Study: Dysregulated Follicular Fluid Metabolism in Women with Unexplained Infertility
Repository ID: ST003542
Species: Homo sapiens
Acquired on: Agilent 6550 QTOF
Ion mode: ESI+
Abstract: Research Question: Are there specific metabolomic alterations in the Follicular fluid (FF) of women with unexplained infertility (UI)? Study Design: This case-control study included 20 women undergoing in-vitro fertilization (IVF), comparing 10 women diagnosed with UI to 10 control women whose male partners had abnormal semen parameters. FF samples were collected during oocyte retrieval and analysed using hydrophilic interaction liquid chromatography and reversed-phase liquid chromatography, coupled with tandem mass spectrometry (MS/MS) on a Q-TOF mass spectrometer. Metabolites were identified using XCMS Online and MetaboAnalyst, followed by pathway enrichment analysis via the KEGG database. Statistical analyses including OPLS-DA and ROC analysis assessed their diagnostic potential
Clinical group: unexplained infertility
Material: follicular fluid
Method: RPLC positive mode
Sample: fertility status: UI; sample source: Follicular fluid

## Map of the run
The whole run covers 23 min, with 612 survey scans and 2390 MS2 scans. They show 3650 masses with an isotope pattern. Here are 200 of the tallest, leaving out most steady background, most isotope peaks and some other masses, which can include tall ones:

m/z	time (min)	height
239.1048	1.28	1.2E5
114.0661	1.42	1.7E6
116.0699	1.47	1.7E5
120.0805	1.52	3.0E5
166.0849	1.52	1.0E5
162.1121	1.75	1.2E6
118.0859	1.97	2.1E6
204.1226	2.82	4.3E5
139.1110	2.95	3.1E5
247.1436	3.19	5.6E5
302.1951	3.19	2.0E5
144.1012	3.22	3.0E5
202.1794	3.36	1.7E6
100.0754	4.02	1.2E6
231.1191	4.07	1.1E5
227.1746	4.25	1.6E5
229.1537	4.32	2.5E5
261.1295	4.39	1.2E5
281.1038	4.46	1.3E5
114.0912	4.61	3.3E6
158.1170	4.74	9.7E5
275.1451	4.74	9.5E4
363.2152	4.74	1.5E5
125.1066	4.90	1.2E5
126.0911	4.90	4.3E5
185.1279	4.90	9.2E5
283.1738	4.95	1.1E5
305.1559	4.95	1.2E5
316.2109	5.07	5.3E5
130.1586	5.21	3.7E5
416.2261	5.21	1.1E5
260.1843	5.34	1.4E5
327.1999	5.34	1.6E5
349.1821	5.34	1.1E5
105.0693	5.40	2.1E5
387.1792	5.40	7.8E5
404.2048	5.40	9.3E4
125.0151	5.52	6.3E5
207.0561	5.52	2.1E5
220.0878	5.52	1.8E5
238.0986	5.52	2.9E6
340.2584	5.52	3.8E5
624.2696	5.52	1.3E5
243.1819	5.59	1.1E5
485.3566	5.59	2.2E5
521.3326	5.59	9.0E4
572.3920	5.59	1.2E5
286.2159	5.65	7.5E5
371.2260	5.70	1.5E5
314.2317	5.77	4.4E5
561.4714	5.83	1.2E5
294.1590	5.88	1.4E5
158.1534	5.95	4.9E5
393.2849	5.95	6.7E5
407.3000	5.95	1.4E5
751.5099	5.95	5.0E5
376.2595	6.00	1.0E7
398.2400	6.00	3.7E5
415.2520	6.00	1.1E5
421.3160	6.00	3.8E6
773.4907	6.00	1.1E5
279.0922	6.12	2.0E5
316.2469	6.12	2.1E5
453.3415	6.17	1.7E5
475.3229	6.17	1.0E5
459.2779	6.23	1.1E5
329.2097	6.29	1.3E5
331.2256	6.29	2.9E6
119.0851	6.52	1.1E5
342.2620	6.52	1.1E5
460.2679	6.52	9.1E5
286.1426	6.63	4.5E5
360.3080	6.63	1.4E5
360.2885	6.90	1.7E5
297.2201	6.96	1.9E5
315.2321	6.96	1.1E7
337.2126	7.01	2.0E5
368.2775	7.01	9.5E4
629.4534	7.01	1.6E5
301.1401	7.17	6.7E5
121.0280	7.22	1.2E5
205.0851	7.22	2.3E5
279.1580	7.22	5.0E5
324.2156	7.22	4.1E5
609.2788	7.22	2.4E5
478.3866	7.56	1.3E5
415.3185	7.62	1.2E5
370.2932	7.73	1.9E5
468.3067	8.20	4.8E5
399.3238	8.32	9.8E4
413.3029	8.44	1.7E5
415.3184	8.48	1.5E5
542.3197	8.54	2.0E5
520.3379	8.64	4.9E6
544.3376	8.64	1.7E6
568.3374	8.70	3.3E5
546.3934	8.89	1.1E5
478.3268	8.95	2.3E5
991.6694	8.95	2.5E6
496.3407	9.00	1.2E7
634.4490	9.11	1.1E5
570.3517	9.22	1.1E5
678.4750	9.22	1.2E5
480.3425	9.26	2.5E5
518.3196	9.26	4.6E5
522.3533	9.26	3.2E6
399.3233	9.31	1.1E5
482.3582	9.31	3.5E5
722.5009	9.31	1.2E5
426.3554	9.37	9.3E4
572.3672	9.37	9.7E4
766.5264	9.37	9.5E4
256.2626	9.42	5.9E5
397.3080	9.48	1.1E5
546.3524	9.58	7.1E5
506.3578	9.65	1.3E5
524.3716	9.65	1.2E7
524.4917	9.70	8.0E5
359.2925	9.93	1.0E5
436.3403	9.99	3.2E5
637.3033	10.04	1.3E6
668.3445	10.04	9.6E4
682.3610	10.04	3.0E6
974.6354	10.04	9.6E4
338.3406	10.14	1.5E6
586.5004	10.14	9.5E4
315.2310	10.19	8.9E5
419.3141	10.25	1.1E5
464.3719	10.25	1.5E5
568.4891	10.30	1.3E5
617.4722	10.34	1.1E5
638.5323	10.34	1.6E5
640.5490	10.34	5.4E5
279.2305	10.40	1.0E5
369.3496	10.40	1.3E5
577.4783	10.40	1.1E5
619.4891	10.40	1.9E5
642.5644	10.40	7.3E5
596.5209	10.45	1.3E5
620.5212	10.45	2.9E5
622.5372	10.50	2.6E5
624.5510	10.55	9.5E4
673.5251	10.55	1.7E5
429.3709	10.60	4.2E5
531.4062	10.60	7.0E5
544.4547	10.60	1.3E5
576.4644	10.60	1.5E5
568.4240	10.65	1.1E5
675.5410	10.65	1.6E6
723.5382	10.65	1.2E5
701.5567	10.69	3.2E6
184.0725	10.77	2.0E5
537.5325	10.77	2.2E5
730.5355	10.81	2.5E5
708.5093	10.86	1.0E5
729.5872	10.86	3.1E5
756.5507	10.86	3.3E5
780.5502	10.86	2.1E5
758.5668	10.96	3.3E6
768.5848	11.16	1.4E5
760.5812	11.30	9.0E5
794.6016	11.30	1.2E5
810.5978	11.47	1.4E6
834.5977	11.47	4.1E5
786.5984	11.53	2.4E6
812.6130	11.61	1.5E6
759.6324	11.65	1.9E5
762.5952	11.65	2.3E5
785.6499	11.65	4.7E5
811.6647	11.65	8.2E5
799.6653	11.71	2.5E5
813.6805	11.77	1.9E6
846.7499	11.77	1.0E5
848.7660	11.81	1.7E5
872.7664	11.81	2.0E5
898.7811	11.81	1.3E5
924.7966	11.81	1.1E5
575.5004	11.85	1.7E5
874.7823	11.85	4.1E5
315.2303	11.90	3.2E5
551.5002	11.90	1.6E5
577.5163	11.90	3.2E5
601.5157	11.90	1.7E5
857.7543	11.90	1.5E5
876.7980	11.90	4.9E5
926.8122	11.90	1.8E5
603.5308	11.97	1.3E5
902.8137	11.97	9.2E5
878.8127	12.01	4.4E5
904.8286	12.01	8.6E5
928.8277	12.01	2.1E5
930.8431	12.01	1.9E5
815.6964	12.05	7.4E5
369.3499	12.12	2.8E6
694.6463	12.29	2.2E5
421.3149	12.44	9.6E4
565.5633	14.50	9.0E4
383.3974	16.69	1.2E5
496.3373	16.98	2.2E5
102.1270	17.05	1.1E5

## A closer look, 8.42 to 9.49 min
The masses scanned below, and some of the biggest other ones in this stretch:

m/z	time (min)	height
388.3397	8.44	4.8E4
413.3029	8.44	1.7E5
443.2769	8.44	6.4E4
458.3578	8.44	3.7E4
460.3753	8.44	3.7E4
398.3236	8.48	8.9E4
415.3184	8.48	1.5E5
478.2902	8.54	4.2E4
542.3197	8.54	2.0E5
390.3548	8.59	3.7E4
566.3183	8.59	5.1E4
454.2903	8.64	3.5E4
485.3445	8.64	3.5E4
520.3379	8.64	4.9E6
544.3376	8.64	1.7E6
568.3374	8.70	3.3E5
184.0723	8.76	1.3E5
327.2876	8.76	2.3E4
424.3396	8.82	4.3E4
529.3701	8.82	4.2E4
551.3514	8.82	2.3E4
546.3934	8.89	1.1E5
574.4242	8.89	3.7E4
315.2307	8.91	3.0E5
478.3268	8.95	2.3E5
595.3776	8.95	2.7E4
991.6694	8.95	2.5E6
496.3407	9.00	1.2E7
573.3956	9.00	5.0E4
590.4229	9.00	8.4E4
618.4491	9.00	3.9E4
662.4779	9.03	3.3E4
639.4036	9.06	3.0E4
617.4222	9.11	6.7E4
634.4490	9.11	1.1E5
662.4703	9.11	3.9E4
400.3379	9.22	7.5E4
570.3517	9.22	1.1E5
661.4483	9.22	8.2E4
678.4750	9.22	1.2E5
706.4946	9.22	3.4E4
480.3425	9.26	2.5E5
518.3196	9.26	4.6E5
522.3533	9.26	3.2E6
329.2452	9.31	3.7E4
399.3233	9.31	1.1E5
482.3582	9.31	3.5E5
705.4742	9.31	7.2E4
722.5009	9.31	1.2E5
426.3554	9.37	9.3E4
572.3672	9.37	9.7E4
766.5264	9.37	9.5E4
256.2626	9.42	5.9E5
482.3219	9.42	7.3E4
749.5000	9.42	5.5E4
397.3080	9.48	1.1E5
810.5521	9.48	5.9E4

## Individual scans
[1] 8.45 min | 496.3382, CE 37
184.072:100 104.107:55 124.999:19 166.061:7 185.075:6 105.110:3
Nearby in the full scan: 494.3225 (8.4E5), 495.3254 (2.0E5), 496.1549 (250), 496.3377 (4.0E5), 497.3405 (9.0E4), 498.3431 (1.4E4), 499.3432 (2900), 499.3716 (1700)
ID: lysophosphatidylcholine; LPC 16:0; C24H50NO7P; [M+H]+.
Peak assignments:
- 184.072: C5H15NO4P+
- 166.061: C5H13NO3P+
- 124.999: C2H6O4P+
- 104.107: C5H14NO+

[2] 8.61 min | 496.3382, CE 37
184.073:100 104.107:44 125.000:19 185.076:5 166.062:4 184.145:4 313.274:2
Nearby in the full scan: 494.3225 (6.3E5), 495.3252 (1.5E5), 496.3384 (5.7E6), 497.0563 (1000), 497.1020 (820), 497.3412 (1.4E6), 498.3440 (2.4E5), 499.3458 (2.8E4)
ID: LPC 16:0, C24H50NO7P, [M+H]+; lysophosphatidylcholine by its class-specific fragments.
Peak assignments:
- 184.073: C5H15NO4P+
- 166.062: C5H13NO3P+
- 125.000: C2H6O4P+
- 104.107: C5H14NO+

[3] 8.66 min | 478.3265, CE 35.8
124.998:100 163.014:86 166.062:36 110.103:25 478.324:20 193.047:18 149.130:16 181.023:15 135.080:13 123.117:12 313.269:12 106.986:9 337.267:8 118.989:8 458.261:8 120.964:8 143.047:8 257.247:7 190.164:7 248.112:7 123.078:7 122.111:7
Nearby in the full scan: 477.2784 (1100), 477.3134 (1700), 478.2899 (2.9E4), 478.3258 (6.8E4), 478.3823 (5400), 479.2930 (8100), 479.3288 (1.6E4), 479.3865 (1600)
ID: Composition C24H49NO6P+; not identified further. This scan alone may not settle the call. (p = 0.95).
Peak assignments:
- 478.324: precursor
- 257.247: C16H33O2+
- 166.062: C5H13NO3P+
- 163.014: C5H8O4P+
- 143.047: C3H12O4P+
- 135.080: C9H11O+
- 124.998: C2H6O4P+
- 118.989: C3H4O3P+

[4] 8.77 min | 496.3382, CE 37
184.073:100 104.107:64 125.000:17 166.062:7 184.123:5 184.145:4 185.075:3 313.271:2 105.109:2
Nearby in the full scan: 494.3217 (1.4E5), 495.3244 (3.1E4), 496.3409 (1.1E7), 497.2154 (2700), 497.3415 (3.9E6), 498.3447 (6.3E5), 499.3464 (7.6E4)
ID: Level 3: LPC 16:0 | C24H50NO7P | [M+H]+.
Peak assignments:
- 184.073: C5H15NO4P+
- 166.062: C5H13NO3P+
- 125.000: C2H6O4P+
- 104.107: C5H14NO+

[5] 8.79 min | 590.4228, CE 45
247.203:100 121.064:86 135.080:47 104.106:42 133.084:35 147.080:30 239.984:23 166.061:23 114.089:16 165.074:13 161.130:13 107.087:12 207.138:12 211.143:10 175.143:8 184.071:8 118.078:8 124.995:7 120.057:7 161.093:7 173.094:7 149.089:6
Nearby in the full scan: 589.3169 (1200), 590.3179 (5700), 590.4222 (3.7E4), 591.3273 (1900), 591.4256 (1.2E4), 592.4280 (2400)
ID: Best ion formula, uncertain: C31H60NO9+. (p = 0.69).
Peak assignments:
- 247.203: C17H27O+
- 166.061: C9H10O3+•
- 165.074: C6H13O5+
- 147.080: C10H11O+
- 135.080: C9H11O+
- 121.064: C8H9O+

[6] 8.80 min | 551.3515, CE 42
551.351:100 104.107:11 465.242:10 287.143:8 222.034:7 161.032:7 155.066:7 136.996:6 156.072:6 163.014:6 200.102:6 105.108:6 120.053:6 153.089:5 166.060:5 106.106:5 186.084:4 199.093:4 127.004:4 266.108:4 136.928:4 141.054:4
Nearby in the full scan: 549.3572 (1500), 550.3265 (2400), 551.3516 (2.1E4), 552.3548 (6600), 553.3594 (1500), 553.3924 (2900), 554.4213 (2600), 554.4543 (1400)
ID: Low-mass fragments fit 141.054 C7H9O3+, 104.107 C5H14NO+. Possible markers: 104.107 (choline).

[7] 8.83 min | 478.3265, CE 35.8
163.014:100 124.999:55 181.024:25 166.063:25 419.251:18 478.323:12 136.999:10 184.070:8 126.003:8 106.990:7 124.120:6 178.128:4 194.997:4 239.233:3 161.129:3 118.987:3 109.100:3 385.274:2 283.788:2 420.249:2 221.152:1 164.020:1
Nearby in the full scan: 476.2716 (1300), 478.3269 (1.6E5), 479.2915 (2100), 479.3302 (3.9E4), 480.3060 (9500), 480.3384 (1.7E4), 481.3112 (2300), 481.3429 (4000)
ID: Composition C24H49NO6P+; not identified further. (p = 0.97). Likely class: Glycerophospholipids.
Peak assignments:
- 478.323: precursor
- 181.024: C5H10O5P+
- 166.063: C5H13NO3P+
- 163.014: C5H8O4P+
- 136.999: C3H6O4P+
- 124.999: C2H6O4P+
- 106.990: C2H4O3P+

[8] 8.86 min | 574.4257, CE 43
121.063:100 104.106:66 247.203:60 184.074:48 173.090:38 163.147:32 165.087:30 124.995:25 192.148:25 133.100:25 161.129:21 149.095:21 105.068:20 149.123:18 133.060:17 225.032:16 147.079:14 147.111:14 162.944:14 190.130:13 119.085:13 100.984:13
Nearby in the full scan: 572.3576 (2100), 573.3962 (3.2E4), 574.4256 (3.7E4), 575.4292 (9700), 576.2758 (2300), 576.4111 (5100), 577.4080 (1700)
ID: Low-mass fragments fit 163.147 C12H19+, 147.111 C6H15N2O2+, 133.100 C10H13+, 119.085 C9H11+, 104.106 C5H14NO+. Possible markers: 104.106 (choline).

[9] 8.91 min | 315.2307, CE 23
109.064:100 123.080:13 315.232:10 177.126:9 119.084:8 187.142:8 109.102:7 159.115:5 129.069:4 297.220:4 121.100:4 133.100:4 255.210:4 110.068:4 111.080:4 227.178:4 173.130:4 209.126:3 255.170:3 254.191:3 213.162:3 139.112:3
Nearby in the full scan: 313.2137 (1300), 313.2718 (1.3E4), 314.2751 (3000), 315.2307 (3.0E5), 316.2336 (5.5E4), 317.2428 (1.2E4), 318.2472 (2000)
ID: Tentatively progesterone, CC(=O)C1CCC2C3CCC4=CC(=O)CCC4(C)C3CCC12C (C21H30O2, [M+H]+). (p = 0.57).
Ranked candidates for C21H30O2 [M+H]+:
- 0.57 progesterone, CC(=O)C1CCC2C3CCC4=CC(=O)CCC4(C)C3CCC12C
- 0.08 C=C1CCC(O)CC1=CC=C1CCCC2(C)C(C(C)=O)CCC12
- 0.07 CC(=O)C1CCC2C1CCC1(C)C2CCC2=CC(=O)CCC21C
- 0.04 CC(C)C12CCC3C(CCC4=CC(=O)CCC43C)C1CCC2=O
- 0.24 none of these
Peak assignments:
- 315.232: precursor
- 297.220: C21H29O+ loss of H2O
- 177.126: C12H17O+
- 159.115: C12H15+
- 129.069: C10H9+
- 123.080: C8H11O+
- 109.064: C7H9O+

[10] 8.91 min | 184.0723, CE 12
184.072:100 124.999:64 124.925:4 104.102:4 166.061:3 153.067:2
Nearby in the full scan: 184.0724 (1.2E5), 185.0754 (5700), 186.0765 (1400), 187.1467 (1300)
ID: Composition C5H15NO4P+; not identified further. (p = 1.00).
Peak assignments:
- 184.072: precursor
- 124.999: C2H6O4P+ loss of C3H9N

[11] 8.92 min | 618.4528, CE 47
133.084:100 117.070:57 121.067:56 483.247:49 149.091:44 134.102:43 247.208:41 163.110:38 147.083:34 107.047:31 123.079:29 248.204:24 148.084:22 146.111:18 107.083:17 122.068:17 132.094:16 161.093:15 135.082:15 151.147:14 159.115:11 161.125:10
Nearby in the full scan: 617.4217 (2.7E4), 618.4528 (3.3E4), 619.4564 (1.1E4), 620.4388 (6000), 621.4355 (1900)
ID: Low-mass fragments fit 151.147 C11H19+, 149.091 C5H13N2O3+, 117.070 C9H9+.

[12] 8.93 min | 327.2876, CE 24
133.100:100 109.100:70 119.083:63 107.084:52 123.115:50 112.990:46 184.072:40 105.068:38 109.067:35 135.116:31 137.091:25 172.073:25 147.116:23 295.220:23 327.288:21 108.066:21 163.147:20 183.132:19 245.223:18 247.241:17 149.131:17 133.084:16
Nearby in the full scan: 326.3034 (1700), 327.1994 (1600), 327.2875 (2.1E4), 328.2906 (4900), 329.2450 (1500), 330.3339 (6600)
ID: Low-mass fragments fit 109.100 C8H13+, 107.084 C8H11+.

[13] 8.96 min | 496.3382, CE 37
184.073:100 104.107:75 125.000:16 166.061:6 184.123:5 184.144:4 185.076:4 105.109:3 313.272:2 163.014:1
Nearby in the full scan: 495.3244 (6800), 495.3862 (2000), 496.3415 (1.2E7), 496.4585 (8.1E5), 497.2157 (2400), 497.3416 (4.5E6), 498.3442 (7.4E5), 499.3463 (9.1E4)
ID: Fragments are those of a lysophosphatidylcholine. Mass fits LPC 16:0, C24H50NO7P, as [M+H]+. Branching and the place of the chain on the backbone are not determined.
Peak assignments:
- 184.073: C5H15NO4P+
- 166.061: C5H13NO3P+
- 125.000: C2H6O4P+
- 104.107: C5H14NO+

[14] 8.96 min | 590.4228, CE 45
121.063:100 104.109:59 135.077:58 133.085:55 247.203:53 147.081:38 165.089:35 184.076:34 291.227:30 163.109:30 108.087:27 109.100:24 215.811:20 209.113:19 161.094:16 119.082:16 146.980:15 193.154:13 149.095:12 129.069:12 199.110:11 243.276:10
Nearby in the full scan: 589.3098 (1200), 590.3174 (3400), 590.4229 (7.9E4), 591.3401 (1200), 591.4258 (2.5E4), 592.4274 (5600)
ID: Low-mass fragments fit 133.085 C6H13O3+, 129.069 C10H9+, 109.100 C8H13+. Possible markers: 133.085 (polyethylene glycol unit).

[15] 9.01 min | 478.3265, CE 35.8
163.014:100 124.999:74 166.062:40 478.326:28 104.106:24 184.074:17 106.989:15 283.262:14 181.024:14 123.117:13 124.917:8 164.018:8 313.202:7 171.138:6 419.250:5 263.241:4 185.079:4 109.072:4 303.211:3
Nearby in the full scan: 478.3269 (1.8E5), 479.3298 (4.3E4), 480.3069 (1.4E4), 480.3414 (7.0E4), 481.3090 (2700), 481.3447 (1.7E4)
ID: Composition C24H49NO6P+; not identified further. (p = 0.97). Likely class: Glycerophospholipids.
Peak assignments:
- 478.326: precursor
- 283.262: C18H35O2+
- 181.024: C5H10O5P+
- 166.062: C5H13NO3P+
- 163.014: C5H8O4P+
- 124.999: C2H6O4P+
- 106.989: C2H4O3P+
- 104.106: C5H14NO+

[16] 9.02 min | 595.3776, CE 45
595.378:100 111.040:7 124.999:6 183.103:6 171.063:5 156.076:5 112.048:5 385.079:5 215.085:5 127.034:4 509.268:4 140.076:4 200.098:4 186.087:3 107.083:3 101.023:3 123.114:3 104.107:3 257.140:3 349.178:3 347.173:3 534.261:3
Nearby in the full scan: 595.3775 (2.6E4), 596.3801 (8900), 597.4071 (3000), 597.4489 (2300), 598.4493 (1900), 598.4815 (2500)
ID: This mass peaks at the same time as that of scan 5, and together they fit one molecule, C31H56O9, as [M+NH4]+ there and [M+Na]+ here. Going by this scan only: Low-mass fragments fit 104.107 C5H14NO+, 101.023 C4H5O3+. Possible markers: 104.107 (choline).

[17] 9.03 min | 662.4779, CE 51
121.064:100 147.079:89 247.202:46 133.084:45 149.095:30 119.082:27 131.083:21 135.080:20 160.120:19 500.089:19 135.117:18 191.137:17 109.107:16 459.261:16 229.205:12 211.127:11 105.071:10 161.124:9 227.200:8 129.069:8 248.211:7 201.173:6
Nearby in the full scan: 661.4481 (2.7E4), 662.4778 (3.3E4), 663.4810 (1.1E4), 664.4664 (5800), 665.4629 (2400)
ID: Low-mass fragments fit 149.095 C10H13O+, 135.117 C10H15+, 135.080 C9H11O+, 129.069 C10H9+.

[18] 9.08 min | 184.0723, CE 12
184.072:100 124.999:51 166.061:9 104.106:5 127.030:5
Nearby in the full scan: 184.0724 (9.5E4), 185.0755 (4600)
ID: Composition C5H15NO4P+; not identified further. Possibly formed in the source. (p = 1.00).
Peak assignments:
- 184.072: precursor
- 124.999: C2H6O4P+ loss of C3H9N
- 104.106: C5H14NO+ loss of HPO3

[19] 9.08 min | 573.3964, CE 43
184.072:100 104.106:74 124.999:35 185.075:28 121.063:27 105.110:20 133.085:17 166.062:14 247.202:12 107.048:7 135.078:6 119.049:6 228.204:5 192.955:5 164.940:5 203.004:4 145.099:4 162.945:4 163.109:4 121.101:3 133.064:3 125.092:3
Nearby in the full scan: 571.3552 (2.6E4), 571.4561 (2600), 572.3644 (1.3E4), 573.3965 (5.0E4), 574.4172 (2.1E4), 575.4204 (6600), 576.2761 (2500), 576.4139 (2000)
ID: This mass peaks at the same time as that of scan 5, and together they fit one molecule, C31H56O9, as [M+NH4]+ there and [M+H]+ here. Without that clue: Low-mass fragments fit 133.085 C6H13O3+, 104.106 C5H14NO+. Possible markers: 133.085 (polyethylene glycol unit), 104.106 (choline).

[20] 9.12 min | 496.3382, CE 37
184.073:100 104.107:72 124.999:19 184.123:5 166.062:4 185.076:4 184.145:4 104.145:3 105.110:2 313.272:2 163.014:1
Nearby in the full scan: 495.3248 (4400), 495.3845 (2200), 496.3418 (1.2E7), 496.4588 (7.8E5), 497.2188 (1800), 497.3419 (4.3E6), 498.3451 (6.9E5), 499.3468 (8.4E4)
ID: Fragments are those of a lysophosphatidylcholine. Mass fits LPC 16:0, C24H50NO7P, as [M+H]+.
Peak assignments:
- 184.073: C5H15NO4P+
- 166.062: C5H13NO3P+
- 124.999: C2H6O4P+
- 104.107: C5H14NO+

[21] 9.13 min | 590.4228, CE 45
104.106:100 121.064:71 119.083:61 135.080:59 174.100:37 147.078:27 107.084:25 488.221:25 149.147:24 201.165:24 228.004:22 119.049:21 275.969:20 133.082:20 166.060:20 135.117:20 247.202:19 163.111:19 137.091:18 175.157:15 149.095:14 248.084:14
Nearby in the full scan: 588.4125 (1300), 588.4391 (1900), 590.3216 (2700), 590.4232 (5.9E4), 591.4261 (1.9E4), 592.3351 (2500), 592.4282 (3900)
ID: Low-mass fragments fit 163.111 C11H15O+, 135.080 C9H11O+, 121.064 C8H9O+, 104.106 C5H14NO+. Possible markers: 104.106 (choline).

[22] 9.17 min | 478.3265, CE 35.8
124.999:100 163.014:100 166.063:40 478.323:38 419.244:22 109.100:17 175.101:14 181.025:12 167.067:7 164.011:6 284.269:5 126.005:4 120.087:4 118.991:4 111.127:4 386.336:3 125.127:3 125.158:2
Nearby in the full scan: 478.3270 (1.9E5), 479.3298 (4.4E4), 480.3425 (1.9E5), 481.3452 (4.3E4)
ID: Composition C24H49NO6P+; not identified further. This scan alone may not settle the call. (p = 0.97).
Peak assignments:
- 478.323: precursor
- 181.025: C5H10O5P+
- 164.011: C4H7NO4P+
- 163.014: C5H8O4P+
- 124.999: C2H6O4P+
- 109.100: C8H13+

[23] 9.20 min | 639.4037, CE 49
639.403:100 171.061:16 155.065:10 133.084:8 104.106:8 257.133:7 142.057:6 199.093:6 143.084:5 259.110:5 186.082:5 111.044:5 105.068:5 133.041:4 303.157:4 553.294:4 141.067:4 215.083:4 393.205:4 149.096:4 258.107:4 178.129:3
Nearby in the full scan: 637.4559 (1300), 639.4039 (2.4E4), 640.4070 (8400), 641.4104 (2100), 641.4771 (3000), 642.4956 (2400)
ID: [M+Na]+ of C33H60O10; a weak lead is Nonoxynol-9, CCCCCCCCCc1ccc(OCCOCCOCCOCCOCCOCCOCCOCCOCCO)cc1 or something close to it. Another ion of the same compound would help confirm this. (p = 0.56).
Peak assignments:
- 639.403: precursor
- 553.294: C27H46NaO10+ loss of C6H14
- 303.157: C18H23O4+
- 259.110: C19H15O+
- 199.093: C8H16NaO4+
- 171.061: C6H12NaO4+
- 143.084: C11H11+
- 111.044: C6H7O2+

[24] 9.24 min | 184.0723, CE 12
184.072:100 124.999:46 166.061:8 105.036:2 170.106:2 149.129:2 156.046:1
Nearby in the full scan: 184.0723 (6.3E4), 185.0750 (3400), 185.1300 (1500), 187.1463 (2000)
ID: Composition C5H15NO4P+; not identified further. This scan alone may not settle the call. (p = 0.98).
Peak assignments:
- 184.072: precursor
- 124.999: C2H6O4P+ loss of C3H9N

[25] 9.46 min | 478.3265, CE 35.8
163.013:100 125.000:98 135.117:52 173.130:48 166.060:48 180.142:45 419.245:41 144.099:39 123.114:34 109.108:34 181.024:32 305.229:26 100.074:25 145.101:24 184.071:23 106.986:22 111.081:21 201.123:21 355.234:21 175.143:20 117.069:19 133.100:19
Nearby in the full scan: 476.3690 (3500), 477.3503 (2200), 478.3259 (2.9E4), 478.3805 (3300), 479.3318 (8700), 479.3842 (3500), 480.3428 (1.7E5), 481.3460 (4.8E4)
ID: Composition C24H49NO6P+; not identified further. This scan alone may not settle the call.

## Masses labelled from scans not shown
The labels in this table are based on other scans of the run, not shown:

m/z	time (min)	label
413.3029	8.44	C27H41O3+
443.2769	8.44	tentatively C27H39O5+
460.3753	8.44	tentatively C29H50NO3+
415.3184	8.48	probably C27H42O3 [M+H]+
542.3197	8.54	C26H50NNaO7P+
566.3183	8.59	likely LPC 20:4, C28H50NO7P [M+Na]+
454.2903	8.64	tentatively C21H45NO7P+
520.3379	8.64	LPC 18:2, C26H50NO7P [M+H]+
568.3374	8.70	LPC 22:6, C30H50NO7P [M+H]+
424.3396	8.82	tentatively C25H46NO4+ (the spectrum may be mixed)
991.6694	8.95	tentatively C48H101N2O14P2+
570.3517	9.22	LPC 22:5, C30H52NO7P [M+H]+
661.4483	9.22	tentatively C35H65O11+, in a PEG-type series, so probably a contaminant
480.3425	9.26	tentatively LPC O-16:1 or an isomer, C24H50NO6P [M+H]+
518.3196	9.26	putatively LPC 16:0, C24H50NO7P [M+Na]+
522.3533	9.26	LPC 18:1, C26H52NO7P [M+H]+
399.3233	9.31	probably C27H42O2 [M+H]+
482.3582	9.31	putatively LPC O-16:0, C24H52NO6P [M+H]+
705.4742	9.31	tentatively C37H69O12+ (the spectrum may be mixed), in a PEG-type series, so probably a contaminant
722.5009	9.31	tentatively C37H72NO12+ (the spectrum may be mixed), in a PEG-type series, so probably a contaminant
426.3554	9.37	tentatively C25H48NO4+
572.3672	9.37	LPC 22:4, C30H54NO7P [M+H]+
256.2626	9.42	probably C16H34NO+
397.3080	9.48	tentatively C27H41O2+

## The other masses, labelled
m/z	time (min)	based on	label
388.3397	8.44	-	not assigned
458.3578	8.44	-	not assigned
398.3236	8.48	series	probably an ethoxylated polymer, one of a series 44.026 Da apart in neutral mass
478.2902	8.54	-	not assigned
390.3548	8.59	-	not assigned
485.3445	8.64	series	probably an ethoxylated polymer, one of a series 44.026 Da apart in neutral mass
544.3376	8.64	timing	probably [M+H]+ of the molecule that gives 566.3183 (likely LPC 20:4)
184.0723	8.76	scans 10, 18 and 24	C5H15NO4P+
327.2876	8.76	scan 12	not assigned
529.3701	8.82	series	probably an ethoxylated polymer, one of a series 44.026 Da apart in neutral mass
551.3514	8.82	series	probably an ethoxylated polymer, one of a series 44.026 Da apart in neutral mass
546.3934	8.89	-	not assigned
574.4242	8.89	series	probably an ethoxylated polymer, one of a series 44.026 Da apart in neutral mass
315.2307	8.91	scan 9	tentatively progesterone, C21H30O2 [M+H]+
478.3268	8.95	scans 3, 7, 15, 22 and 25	probably C24H49NO6P+
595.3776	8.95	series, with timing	probably [M+Na]+ of the molecule that gives 590.4229 (tentatively C31H56O9), in a PEG-type series, so probably a contaminant
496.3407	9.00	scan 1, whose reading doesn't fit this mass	not assigned
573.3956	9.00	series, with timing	probably [M+H]+ of the molecule that gives 590.4229 (tentatively C31H56O9), in a PEG-type series, so probably a contaminant
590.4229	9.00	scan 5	tentatively C31H60NO9+, which with 573.3956 and 595.3776 fits [M+NH4]+ of C31H56O9, in a PEG-type series, so probably a contaminant
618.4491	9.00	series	probably an ethoxylated polymer, one of a series 44.026 Da apart in neutral mass
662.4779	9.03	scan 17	not assigned
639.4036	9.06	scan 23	tentatively Nonoxynol-9 or an isomer, C33H60O10 [M+Na]+, usually a lab contaminant
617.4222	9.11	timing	probably [M+H]+ of the molecule that gives 639.4036 (tentatively Nonoxynol-9 or an isomer), usually a lab contaminant
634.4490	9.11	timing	probably [M+NH4]+ of the molecule that gives 639.4036 (tentatively Nonoxynol-9 or an isomer), usually a lab contaminant
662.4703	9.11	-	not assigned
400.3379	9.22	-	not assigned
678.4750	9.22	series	probably an ethoxylated polymer, one of a series 44.026 Da apart in neutral mass
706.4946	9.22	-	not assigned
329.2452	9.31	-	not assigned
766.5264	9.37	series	probably an ethoxylated polymer, one of a series 44.026 Da apart in neutral mass
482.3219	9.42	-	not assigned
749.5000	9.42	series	probably an ethoxylated polymer, one of a series 44.026 Da apart in neutral mass
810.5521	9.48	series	probably an ethoxylated polymer, one of a series 44.026 Da apart in neutral mass

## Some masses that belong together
- At 8.59 min, 2 masses probably come from one molecule, likely LPC 20:4 (C28H50NO7P): 566.3183 [M+Na]+ and 544.3376 [M+H]+.
- At 9.00 min, 3 masses probably come from one molecule, C31H56O9, in a PEG-type series, so probably a contaminant: 590.4229 [M+NH4]+, 573.3956 [M+H]+ and 595.3776 [M+Na]+.
- At 9.06 min, 3 masses probably come from one molecule, tentatively Nonoxynol-9 or an isomer (C33H60O10), usually a lab contaminant: 639.4036 [M+Na]+, 617.4222 [M+H]+ and 634.4490 [M+NH4]+.